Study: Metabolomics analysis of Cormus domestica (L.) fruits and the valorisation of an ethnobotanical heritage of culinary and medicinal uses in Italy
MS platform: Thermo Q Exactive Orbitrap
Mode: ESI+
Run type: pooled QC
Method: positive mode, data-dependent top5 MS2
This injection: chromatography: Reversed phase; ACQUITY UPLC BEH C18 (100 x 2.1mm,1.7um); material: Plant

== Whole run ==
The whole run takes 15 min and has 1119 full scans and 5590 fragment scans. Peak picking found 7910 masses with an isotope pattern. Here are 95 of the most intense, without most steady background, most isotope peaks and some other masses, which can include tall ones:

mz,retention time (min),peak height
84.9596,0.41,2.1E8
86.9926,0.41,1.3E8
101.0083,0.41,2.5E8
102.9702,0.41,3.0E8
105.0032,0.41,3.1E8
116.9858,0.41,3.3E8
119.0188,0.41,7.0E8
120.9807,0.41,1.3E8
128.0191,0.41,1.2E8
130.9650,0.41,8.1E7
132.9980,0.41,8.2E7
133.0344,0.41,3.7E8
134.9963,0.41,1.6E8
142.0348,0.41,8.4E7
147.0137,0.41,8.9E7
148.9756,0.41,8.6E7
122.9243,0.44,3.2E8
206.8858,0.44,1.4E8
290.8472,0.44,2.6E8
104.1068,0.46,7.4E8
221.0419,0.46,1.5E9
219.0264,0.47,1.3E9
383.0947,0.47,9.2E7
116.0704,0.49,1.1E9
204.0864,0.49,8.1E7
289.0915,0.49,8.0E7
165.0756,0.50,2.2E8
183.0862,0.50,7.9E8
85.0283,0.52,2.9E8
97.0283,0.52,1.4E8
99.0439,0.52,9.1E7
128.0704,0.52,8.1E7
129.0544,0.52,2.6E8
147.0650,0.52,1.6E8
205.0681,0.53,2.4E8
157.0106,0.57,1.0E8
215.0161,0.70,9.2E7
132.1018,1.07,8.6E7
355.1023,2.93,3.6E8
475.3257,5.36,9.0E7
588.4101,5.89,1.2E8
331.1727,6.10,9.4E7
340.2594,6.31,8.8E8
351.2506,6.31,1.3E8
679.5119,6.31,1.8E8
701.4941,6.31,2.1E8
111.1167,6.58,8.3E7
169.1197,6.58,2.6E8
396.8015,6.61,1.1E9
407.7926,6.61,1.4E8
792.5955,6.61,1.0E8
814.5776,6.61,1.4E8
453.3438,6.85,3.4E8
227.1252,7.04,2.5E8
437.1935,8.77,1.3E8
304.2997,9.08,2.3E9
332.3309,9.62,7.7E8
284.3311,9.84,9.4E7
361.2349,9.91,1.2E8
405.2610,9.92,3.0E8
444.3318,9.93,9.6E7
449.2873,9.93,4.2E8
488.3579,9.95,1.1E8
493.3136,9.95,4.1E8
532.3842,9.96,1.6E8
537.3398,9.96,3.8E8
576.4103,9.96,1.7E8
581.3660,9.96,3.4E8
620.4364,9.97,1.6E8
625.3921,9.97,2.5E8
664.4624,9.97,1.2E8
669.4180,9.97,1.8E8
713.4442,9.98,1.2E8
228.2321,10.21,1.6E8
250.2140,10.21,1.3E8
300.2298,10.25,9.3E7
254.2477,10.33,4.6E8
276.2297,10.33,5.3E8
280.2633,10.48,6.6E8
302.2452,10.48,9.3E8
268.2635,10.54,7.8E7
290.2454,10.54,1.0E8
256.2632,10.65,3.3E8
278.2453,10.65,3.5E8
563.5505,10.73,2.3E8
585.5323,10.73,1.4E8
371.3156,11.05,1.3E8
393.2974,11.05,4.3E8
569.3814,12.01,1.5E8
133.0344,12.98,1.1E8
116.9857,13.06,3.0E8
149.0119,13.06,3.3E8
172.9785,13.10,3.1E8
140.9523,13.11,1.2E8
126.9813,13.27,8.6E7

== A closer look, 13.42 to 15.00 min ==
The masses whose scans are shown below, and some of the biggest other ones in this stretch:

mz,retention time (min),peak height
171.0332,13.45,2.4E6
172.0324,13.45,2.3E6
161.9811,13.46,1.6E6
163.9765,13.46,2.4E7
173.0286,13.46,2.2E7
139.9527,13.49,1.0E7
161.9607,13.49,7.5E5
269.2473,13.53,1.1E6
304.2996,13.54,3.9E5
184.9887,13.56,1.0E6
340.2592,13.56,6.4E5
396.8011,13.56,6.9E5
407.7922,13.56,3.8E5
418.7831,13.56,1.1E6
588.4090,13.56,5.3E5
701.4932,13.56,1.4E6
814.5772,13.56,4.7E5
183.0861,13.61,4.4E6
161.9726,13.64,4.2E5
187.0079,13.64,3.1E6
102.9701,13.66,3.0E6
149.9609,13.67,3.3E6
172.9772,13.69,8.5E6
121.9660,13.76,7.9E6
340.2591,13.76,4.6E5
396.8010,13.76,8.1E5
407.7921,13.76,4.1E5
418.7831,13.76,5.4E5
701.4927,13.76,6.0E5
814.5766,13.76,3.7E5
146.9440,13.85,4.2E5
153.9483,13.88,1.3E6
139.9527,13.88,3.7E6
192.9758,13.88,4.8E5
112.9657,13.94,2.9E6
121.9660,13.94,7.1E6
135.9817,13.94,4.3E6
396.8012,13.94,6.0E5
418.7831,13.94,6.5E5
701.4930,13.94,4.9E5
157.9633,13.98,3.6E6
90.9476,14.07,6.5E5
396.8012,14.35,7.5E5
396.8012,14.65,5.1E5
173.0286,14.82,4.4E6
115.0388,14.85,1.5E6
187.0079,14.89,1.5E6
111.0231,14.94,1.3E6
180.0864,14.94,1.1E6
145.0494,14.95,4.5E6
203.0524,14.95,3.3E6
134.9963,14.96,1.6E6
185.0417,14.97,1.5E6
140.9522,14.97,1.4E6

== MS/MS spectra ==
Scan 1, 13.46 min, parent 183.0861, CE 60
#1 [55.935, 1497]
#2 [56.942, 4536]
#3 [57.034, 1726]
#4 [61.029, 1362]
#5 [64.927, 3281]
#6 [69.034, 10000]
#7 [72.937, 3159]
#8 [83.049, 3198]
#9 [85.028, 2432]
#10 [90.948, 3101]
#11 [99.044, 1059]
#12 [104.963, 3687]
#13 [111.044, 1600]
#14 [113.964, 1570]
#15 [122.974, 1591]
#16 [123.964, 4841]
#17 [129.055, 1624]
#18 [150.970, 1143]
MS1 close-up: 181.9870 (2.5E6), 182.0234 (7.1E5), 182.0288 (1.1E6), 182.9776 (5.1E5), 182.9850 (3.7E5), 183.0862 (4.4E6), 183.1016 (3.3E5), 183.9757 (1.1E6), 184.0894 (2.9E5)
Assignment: [M+H]+ of C6H14O6; a weak lead is Mannitol, OCC(O)C(O)C(O)C(O)CO or something close to it. Much of the strong signal is not assigned to this ion.

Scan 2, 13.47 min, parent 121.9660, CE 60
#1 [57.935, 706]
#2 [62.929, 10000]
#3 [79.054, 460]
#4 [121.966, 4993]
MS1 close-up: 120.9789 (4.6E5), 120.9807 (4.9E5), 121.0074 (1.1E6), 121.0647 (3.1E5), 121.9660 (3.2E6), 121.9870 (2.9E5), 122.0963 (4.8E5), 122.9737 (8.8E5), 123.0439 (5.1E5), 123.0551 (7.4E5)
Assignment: Reads as inorganic or metal-containing ion.

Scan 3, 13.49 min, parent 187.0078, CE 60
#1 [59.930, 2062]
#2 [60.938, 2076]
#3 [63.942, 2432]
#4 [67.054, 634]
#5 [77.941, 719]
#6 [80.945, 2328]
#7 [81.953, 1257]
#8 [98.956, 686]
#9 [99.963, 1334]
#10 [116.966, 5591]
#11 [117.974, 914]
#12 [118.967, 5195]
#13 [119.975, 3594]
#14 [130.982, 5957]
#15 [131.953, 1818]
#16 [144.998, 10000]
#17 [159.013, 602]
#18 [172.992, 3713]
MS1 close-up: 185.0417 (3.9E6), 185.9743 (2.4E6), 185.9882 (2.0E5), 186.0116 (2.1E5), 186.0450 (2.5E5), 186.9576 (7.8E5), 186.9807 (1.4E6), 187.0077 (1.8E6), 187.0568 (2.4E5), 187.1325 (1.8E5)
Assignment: Reads as inorganic or metal-containing ion. The spectrum may be mixed.

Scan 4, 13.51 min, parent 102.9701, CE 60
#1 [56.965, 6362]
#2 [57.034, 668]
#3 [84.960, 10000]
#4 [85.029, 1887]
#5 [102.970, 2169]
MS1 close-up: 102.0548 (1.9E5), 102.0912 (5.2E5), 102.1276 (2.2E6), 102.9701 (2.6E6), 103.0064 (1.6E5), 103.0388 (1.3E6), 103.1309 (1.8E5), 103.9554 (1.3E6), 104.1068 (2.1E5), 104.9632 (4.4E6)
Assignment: Reads as inorganic or metal-containing ion.

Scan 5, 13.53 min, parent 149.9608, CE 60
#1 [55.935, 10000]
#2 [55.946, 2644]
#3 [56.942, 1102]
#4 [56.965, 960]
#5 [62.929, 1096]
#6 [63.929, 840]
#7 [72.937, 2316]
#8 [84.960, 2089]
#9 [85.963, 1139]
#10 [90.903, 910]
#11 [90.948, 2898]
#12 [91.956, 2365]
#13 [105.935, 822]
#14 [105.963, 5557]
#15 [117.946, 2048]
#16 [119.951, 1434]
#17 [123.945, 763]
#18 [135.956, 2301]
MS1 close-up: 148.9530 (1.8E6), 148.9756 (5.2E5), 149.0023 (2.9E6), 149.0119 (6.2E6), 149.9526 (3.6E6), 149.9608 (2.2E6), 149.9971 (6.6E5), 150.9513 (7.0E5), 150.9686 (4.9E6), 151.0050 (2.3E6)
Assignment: Reads as inorganic or metal-containing ion. The spectrum may be mixed.

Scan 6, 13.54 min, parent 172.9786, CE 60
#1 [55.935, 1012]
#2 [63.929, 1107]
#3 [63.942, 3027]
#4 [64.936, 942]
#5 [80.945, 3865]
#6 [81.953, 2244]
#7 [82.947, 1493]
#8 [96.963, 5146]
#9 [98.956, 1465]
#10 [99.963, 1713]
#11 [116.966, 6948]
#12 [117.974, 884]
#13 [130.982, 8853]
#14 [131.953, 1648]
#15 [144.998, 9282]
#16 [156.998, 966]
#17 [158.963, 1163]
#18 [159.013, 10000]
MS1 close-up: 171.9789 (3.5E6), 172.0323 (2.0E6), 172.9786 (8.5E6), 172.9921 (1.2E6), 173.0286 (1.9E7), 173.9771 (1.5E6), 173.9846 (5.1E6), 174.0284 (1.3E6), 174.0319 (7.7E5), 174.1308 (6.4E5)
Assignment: Reads as inorganic or metal-containing ion. The spectrum may be mixed.

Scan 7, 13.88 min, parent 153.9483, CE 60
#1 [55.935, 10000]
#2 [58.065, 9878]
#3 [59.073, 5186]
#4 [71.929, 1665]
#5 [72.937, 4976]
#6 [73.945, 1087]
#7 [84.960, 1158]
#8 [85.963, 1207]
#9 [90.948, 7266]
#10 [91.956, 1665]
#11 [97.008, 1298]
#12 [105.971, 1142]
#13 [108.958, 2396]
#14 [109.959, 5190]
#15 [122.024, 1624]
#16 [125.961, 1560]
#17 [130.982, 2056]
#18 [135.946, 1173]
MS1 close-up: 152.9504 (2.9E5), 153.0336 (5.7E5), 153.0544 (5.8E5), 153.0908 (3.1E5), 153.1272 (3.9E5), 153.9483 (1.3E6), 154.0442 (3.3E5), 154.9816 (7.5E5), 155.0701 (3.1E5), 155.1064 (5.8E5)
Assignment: Reads as inorganic or metal-containing ion.

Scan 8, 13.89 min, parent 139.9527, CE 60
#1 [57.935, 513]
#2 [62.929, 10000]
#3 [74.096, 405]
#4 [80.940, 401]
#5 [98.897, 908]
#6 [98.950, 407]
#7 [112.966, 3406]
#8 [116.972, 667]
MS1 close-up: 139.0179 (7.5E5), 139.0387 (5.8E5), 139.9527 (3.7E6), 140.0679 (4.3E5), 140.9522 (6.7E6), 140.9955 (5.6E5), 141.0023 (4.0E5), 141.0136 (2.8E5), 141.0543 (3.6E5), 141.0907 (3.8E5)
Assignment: Reads as inorganic or metal-containing ion.

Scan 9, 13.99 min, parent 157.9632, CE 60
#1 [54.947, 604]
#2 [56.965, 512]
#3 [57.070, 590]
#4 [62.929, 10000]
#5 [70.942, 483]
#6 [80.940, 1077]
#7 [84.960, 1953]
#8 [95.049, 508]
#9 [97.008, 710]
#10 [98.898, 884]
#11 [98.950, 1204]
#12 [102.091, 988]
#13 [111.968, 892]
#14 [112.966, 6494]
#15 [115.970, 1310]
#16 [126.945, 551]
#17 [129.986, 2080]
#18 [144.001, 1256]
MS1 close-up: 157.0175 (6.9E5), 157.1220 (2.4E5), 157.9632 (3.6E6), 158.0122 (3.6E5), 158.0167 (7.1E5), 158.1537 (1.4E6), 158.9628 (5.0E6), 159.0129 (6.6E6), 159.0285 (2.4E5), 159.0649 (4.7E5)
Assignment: Reads as inorganic or metal-containing ion. The spectrum may be mixed.

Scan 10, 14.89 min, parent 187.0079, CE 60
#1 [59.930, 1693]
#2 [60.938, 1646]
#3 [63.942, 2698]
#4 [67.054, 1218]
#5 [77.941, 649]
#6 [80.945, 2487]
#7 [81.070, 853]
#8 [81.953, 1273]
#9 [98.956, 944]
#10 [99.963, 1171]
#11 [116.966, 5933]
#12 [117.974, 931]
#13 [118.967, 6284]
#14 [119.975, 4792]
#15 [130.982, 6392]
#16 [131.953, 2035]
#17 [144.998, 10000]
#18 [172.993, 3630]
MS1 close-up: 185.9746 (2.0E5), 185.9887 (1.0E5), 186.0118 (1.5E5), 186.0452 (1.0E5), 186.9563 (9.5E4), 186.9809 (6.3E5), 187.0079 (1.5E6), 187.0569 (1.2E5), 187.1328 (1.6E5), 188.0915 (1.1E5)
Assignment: Reads as inorganic or metal-containing ion.

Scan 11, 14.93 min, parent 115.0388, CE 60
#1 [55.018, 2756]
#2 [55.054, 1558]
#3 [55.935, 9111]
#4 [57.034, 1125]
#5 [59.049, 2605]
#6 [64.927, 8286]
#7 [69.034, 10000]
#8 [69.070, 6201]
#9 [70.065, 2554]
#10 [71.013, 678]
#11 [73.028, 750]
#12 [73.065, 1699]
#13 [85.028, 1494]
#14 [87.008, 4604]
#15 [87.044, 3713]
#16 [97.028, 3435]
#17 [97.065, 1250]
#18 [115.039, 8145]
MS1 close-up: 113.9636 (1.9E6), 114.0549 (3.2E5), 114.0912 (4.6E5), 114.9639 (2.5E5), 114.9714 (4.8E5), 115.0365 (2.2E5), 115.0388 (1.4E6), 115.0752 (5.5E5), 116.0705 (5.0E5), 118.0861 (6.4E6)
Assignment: Neutral losses: H2O to 97.028, CO to 87.044, C2H4 to 87.008, CH2O2 to 69.034. Low-mass fragments fit 97.028 C5H5O2+, 87.044 C4H7O2+, 87.008 C3H3O3+, 69.034 C4H5O+, 55.018 C3H3O+. The spectrum may be mixed.

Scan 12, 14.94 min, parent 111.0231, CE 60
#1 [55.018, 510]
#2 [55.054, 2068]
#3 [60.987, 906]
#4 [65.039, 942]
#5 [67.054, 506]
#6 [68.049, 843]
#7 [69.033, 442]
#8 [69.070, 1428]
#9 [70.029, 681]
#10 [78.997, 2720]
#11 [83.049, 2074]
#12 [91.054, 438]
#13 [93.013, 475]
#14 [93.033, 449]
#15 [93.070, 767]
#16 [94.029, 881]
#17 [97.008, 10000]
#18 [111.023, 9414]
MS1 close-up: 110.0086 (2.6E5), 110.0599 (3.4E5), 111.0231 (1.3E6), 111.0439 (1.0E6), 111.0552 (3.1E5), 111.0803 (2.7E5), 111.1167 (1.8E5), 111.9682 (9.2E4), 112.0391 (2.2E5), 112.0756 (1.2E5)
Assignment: No confident match or formula. The spectrum may be mixed.

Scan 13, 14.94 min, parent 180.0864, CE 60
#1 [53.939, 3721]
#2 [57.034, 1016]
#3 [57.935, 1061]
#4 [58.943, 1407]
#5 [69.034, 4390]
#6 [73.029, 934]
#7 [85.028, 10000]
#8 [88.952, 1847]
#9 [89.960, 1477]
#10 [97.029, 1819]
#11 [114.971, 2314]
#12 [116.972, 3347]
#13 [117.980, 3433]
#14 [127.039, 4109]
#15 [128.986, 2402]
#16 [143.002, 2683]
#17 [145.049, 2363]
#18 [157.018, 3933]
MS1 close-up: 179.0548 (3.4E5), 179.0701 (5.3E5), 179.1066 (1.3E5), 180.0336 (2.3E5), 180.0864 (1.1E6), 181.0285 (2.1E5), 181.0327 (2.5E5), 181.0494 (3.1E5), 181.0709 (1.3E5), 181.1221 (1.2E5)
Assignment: Composition C6H14NO5+; not identified further. Much of the strong signal is not assigned to this ion.

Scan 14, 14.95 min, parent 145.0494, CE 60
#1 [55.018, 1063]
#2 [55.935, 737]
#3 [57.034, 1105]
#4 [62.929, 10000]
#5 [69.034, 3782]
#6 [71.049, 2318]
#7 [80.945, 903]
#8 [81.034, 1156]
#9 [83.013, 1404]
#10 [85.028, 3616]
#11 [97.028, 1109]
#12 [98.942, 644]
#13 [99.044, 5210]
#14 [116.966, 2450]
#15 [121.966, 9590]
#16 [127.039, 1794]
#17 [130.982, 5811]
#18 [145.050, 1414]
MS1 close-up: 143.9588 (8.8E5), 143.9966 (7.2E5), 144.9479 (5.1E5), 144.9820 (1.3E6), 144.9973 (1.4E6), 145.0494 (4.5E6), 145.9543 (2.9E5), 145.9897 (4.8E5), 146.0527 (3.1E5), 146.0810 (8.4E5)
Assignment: Composition C6H9O4+; not identified further. Much of the strong signal is not assigned to this ion.

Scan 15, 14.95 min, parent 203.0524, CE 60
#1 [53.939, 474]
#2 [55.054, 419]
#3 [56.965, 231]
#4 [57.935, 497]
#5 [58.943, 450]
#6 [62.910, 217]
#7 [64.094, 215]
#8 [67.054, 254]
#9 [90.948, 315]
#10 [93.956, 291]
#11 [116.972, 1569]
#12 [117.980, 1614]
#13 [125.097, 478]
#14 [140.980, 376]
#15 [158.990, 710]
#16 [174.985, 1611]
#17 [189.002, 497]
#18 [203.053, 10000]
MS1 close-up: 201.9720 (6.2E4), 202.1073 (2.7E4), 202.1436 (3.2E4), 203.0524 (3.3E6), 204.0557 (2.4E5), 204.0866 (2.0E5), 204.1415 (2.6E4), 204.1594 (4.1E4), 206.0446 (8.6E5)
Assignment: Ion formula probably C6H12NaO6+. A better scan would help confirm this.

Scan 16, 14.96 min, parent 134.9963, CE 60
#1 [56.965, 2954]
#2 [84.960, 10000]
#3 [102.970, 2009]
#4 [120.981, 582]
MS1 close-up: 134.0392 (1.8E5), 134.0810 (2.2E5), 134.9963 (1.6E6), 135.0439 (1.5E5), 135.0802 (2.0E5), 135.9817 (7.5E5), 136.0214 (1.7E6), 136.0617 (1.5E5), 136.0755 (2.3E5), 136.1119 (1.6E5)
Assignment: Reads as calcium adduct ion (CaC2H7O4+).

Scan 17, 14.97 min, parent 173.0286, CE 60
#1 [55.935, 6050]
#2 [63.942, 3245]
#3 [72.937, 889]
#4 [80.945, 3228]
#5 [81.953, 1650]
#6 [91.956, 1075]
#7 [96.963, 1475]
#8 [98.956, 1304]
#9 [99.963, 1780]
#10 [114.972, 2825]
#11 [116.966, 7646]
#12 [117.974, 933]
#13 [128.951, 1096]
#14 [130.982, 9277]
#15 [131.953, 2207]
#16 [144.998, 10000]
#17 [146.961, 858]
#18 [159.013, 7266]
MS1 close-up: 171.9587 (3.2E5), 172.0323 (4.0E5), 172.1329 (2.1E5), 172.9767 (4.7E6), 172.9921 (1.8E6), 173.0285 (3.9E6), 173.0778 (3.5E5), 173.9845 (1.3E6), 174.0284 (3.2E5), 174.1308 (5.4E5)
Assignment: Reads as inorganic or metal-containing ion. The spectrum may be mixed.

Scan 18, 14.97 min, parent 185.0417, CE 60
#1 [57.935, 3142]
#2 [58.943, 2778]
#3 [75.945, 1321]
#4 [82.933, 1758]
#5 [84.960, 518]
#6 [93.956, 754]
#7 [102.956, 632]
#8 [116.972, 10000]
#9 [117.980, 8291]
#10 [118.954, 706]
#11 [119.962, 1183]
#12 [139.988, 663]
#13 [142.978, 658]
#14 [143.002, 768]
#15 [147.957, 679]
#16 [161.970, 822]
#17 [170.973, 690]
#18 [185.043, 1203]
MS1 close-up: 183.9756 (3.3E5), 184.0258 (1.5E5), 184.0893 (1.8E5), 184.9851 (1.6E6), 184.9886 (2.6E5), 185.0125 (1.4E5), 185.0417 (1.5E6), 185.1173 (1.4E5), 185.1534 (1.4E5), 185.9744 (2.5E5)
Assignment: Ion formula probably C6H10NaO5+. This ion alone may not settle the call. Much of the strong signal is not assigned to this ion. The spectrum may be mixed.

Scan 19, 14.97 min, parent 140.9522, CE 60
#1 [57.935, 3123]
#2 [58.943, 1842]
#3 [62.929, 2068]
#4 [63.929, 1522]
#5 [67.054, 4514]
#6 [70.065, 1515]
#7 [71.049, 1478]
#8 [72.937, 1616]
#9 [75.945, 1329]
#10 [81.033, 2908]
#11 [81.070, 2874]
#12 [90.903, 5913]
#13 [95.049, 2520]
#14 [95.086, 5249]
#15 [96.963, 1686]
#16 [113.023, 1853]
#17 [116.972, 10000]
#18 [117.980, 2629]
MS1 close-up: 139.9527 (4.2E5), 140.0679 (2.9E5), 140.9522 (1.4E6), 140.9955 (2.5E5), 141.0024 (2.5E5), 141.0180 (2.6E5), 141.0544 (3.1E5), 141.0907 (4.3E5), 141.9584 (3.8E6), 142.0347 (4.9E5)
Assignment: No annotation. The spectrum may be mixed.

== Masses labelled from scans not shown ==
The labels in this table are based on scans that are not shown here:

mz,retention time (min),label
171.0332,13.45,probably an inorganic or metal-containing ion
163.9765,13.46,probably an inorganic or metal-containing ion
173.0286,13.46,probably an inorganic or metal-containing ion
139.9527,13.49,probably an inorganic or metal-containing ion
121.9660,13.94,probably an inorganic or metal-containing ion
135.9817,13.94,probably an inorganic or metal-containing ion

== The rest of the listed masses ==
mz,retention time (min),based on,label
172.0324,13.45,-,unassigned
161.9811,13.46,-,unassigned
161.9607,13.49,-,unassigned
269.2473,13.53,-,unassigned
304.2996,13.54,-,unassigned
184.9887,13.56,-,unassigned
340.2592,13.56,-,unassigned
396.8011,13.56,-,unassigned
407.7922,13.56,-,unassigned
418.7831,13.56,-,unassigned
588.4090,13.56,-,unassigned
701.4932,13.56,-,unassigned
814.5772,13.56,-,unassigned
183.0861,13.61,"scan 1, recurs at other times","tentatively Mannitol or an isomer, C6H14O6 [M+H]+ (the spectrum may be mixed) (perhaps background, or a peak's tail)"
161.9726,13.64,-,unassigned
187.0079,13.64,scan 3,probably an inorganic or metal-containing ion
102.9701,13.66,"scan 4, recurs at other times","probably an inorganic or metal-containing ion (perhaps background, or a peak's tail)"
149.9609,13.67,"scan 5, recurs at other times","probably an inorganic or metal-containing ion (perhaps background, or a peak's tail)"
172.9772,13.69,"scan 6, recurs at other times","probably an inorganic or metal-containing ion (perhaps background, or a peak's tail)"
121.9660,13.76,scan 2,probably an inorganic or metal-containing ion
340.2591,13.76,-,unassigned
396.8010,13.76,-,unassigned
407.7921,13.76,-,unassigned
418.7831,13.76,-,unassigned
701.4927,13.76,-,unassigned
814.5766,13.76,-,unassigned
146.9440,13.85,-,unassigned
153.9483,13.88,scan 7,probably an inorganic or metal-containing ion
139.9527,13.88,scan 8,probably an inorganic or metal-containing ion
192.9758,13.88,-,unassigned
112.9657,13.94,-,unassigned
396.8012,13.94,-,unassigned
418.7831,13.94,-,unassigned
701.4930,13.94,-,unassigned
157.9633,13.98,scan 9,probably an inorganic or metal-containing ion
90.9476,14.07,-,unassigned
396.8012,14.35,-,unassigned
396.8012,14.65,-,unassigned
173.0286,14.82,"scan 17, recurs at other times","probably an inorganic or metal-containing ion (perhaps background, or a peak's tail)"
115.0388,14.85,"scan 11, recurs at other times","unassigned (perhaps background, or a peak's tail)"
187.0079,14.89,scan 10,probably an inorganic or metal-containing ion
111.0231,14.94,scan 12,unassigned
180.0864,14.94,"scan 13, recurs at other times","probably C6H14NO5+ (the spectrum may be mixed) (perhaps background, or a peak's tail)"
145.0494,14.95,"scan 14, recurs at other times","probably C6H9O4+ (the spectrum may be mixed) (perhaps background, or a peak's tail)"
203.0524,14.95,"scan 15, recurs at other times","tentatively C6H12NaO6+ (perhaps background, or a peak's tail)"
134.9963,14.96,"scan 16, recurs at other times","probably a calcium adduct ion (perhaps background, or a peak's tail)"
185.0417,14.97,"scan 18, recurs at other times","tentatively C6H10NaO5+ (the spectrum may be mixed) (perhaps background, or a peak's tail)"
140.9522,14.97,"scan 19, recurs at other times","unassigned (perhaps background, or a peak's tail)"